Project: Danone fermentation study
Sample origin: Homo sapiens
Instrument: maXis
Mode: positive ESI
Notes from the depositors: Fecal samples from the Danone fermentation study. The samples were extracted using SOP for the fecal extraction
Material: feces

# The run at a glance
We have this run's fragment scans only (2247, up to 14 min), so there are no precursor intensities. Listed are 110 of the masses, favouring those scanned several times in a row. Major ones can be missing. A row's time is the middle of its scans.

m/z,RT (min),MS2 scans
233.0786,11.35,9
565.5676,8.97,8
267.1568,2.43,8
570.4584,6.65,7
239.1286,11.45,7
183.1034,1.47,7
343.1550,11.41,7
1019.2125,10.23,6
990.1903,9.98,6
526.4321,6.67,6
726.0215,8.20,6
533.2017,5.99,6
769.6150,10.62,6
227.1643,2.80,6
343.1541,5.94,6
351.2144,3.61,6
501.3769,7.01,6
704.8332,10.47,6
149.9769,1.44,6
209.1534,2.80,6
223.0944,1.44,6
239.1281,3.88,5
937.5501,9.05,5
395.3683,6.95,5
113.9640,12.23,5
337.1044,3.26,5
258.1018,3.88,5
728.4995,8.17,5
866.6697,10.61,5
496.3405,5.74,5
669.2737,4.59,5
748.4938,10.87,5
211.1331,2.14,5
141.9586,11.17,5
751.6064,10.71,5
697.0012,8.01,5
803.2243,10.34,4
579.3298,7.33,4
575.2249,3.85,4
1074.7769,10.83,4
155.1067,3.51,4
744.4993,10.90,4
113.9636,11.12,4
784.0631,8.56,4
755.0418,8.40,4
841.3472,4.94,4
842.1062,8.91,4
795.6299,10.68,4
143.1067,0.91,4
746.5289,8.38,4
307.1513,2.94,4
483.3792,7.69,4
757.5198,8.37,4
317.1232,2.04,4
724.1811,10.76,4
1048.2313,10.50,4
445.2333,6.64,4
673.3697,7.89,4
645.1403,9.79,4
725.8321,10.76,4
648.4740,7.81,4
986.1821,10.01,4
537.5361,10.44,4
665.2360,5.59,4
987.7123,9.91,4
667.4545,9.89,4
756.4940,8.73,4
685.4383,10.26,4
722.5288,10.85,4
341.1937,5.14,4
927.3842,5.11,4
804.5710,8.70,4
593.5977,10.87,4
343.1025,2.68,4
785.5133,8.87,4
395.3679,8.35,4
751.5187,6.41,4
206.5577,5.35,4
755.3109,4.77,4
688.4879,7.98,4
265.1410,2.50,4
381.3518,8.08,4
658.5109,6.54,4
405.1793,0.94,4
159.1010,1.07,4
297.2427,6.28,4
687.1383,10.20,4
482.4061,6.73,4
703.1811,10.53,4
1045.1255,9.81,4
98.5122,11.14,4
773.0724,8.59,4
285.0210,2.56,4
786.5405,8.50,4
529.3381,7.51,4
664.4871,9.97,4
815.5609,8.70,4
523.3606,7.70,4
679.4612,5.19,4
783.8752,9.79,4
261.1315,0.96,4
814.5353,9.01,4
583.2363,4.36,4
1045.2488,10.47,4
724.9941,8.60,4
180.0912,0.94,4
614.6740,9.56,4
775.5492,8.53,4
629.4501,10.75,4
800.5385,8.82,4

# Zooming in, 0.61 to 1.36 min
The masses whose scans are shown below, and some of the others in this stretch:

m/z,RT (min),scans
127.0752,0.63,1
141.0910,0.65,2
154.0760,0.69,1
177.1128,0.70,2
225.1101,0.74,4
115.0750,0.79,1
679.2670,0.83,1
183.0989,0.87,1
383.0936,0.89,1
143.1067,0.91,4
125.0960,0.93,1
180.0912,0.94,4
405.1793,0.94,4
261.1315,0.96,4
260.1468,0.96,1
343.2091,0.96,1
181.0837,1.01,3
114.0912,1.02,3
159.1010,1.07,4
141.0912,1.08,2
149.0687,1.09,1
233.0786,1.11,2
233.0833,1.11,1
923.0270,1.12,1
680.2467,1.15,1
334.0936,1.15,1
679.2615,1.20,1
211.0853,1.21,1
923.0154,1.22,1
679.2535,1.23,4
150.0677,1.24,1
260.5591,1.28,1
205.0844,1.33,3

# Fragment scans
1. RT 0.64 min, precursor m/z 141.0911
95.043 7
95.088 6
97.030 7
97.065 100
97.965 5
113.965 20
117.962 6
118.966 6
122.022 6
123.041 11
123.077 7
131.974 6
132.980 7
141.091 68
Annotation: The ion is C8H13O2+. A better scan would help confirm this. Estimated probability 0.97.
Annotated peaks: 97.065 C6H9O+ (loss of C2H4O); 141.091 precursor

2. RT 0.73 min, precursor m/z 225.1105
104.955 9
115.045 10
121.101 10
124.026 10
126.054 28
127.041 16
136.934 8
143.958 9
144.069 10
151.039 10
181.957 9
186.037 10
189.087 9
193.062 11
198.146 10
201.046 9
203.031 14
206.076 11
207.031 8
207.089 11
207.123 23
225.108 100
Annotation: Small ions: 121.101 C9H13+.

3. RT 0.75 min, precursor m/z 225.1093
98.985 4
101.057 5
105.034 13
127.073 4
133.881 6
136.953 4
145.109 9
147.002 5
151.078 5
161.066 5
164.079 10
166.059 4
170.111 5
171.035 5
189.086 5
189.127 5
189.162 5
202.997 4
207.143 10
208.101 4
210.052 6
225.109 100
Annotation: Best ion formula, uncertain: C10H18NaO4+. This spectrum alone may not be enough to confirm it.

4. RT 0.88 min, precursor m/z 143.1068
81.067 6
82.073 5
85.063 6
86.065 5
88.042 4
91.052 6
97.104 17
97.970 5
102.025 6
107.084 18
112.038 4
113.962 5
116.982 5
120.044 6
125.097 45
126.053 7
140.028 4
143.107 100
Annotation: The ion is C8H15O2+. A better scan would help confirm this.

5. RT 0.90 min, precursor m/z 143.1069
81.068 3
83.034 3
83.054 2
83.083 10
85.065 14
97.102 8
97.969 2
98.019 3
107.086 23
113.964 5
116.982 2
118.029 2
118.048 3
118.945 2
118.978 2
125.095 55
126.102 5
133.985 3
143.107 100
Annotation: Ion C8H15O2+, likely [M+H]+ of C8H14O2; structure open. A better scan would help confirm this. Estimated probability 0.74.
Annotated peaks: 85.065 C5H9O+ (loss of C3H6O); 97.102 C7H13+ (loss of CH2O2); 107.086 C8H11+ (loss of 2 H2O); 125.095 C8H13O+ (loss of H2O); 143.107 precursor

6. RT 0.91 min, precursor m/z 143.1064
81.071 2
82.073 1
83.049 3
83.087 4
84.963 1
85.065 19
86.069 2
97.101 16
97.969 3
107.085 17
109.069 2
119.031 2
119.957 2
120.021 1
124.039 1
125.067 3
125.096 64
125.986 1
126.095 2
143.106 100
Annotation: Ion C8H15O2+, likely [M+H]+ of C8H14O2; structure open. Estimated probability 0.78.
Annotated peaks: 83.049 C5H7O+ (loss of C3H8O); 85.065 C5H9O+ (loss of C3H6O); 97.101 C7H13+ (loss of CH2O2); 107.085 C8H11+ (loss of 2 H2O); 125.096 C8H13O+ (loss of H2O); 143.106 precursor

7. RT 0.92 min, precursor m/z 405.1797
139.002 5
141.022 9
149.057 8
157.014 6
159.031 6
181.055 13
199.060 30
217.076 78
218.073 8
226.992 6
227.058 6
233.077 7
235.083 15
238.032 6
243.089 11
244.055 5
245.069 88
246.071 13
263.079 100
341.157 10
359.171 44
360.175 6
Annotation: Best ion formula, uncertain: C22H26N2NaO4+. A better scan would help confirm this. Estimated probability 0.73.
Annotated peaks: 149.057 C7H10NaO2+; 199.060 C10H10NNaO2+•; 217.076 C15H9N2+; 227.058 C14H8N2Na+; 233.077 C11H14NaO4+; 235.083 C13H12N2NaO+; 243.089 C15H12N2Na+; 245.069 C14H10N2NaO+; 263.079 C14H12N2NaO2+; 359.171 C21H24N2NaO2+ (loss of CH2O2)

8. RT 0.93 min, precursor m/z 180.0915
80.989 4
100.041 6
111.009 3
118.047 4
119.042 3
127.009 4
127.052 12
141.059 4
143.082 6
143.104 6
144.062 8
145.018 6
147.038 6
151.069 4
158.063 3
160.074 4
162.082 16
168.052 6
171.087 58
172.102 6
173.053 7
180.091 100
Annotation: Unknown.

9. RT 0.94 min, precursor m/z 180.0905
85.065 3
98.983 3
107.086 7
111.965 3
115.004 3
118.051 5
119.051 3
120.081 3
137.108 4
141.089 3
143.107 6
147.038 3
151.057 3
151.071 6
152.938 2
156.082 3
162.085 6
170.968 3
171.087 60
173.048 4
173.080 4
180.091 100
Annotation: Small ions: 107.086 C8H11+, 85.065 C5H9O+.

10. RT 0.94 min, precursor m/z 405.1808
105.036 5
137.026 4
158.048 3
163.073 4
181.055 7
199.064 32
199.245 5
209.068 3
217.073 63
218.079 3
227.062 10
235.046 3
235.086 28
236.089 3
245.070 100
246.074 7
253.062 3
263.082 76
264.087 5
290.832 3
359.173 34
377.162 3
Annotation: Best ion formula, uncertain: C24H25N2O4+. A better scan would help confirm this. Estimated probability 0.71.
Annotated peaks: 217.073 C12H11NO3+•; 235.086 C15H11N2O+; 245.070 C16H9N2O+; 263.082 C16H11N2O2+; 359.173 C23H23N2O2+ (loss of CH2O2)

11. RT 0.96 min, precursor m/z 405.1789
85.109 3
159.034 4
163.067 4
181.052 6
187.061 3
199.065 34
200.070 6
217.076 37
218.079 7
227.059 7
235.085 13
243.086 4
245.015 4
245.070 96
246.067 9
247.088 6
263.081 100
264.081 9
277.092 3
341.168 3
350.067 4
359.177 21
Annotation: Best ion formula, uncertain: C24H25N2O4+. A better scan would help confirm this. Estimated probability 0.74.
Annotated peaks: 217.076 C15H9N2+; 235.085 C15H11N2O+; 245.070 C16H9N2O+; 263.081 C16H11N2O2+

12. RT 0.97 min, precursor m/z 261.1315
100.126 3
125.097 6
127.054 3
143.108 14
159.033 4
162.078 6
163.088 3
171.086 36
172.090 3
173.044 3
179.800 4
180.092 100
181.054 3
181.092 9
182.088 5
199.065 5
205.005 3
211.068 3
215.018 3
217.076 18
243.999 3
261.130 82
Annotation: Best ion formula, uncertain: C10H22NaO6+. Another ion of the same compound would help confirm this. Some main peaks are unassigned, so the spectrum may be mixed.

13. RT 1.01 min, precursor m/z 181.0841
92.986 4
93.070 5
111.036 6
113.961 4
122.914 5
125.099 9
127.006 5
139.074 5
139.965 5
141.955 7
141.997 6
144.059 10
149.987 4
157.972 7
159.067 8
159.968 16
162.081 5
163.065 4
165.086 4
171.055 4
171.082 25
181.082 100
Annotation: Likely inorganic or metal-containing ion. A better scan would help confirm this. Estimated probability 0.75.

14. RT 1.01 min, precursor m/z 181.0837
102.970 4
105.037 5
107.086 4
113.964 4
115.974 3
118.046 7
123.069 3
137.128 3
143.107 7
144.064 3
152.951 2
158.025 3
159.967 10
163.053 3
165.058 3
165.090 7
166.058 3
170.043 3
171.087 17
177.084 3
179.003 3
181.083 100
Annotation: The ion is C8H14NaO3+. Another ion of the same compound would help confirm this.

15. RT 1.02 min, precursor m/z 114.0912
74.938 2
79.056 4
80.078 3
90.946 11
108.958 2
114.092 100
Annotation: Best ion formula, uncertain: C6H12NO+.

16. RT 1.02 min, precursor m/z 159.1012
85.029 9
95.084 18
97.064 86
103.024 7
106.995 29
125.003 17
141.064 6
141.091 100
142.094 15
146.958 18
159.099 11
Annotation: Ion C8H15O3+, likely [M+H]+ of C8H14O3; structure open. A better scan would help confirm this. Estimated probability 0.90.
Annotated peaks: 85.029 C4H5O2+ (loss of C4H10O); 95.084 C7H11+ (loss of CH2O2 + H2O); 97.064 C6H9O+ (loss of C2H6O2); 141.091 C8H13O2+ (loss of H2O)

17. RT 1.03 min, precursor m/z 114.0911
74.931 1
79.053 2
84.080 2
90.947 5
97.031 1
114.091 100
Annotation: Ion C6H12NO+, likely [M+H]+ of C6H11NO; structure open.

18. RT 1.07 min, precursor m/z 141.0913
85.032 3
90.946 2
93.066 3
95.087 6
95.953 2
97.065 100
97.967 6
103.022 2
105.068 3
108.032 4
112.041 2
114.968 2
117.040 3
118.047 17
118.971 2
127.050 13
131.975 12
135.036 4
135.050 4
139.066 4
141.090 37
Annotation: The ion is C8H13O2+. A better scan would help confirm this. Estimated probability 0.94.
Annotated peaks: 97.065 C6H9O+ (loss of C2H4O); 141.090 precursor

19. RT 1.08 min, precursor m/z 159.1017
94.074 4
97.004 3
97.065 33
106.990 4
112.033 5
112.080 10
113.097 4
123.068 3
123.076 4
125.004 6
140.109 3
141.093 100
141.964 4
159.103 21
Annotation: The ion is C8H15O3+. A better scan would help confirm this.

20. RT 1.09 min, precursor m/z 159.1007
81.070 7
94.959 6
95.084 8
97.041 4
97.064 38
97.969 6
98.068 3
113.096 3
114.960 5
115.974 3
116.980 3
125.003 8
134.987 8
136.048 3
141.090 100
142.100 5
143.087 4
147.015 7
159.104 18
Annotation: Ion C8H15O3+, likely [M+H]+ of C8H14O3; structure open. A better scan would help confirm this. Estimated probability 0.89.
Annotated peaks: 81.070 C6H9+ (loss of C2H6O3); 97.064 C6H9O+ (loss of C2H6O2); 141.090 C8H13O2+ (loss of H2O)

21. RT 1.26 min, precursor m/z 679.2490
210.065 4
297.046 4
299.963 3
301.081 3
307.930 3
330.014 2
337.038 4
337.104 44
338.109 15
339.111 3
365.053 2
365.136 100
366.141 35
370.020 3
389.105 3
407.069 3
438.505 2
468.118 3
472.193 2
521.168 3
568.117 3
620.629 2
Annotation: Best ion formula, uncertain: C35H35N8O5S+. A better scan would help confirm this. Estimated probability 0.72.
Candidates for C35H34N8O5S [M+H]+, with the chance of each: 20% [C-]#[N+]C(=Cc1cc2c(s1)-c1ccc(N(C)CCOC(=O)NCc3ccc(COc4nc(N)nc5nc[nH]c45)cc3)cc1C2(C)C)C(=O)OC; 9% COC(=O)C(C#N)=Cc1cc2c(s1)-c1ccc(N(C)CCOC(=O)NCc3ccc(COc4nc(N)nc5nc[nH]c45)cc3)cc1C2(C)C; 71% something else

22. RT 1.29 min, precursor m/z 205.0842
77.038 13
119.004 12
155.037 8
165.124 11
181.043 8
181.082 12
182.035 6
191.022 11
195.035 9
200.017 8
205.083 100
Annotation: Best ion formula, uncertain: C10H14NaO3+. A better scan would help confirm this.

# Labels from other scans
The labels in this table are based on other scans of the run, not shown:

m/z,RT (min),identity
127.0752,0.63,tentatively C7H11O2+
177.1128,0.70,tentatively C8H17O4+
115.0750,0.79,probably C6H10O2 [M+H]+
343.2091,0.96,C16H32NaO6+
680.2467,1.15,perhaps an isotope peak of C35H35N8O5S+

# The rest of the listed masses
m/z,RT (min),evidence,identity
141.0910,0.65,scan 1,probably C8H13O2+
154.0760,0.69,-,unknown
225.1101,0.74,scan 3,tentatively C10H18NaO4+
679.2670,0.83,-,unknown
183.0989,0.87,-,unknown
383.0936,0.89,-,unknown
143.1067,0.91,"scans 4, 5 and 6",probably C8H14O2 [M+H]+
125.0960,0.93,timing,probably [M+H-H2O]+ of the molecule that gives 143.1067 (C8H14O2)
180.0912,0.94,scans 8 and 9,unknown
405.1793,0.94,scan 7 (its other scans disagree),tentatively C22H26N2NaO4+
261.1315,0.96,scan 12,tentatively C10H22NaO6+ (the spectrum may be mixed)
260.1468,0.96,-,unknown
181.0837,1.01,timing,probably [M+Na]+ of the molecule that gives 159.1010 (C8H14O3)
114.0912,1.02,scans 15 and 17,probably C6H11NO [M+H]+
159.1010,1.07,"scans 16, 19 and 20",probably C8H14O3 [M+H]+
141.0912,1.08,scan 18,probably C8H13O2+
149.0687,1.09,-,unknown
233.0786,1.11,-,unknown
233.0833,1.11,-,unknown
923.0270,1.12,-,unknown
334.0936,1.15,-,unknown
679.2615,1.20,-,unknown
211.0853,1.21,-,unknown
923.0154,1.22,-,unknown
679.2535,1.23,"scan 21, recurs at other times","tentatively C35H35N8O5S+ (perhaps background, or a peak's tail)"
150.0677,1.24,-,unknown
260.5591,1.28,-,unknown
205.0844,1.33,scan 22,tentatively C10H14NaO3+

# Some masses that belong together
- At 0.91 min, 2 masses probably come from one molecule, C8H14O2: 143.1067 [M+H]+ and 125.0960 [M+H-H2O]+.
- At 1.07 min, 2 masses probably come from one molecule, C8H14O3: 159.1010 [M+H]+ and 181.0837 [M+Na]+.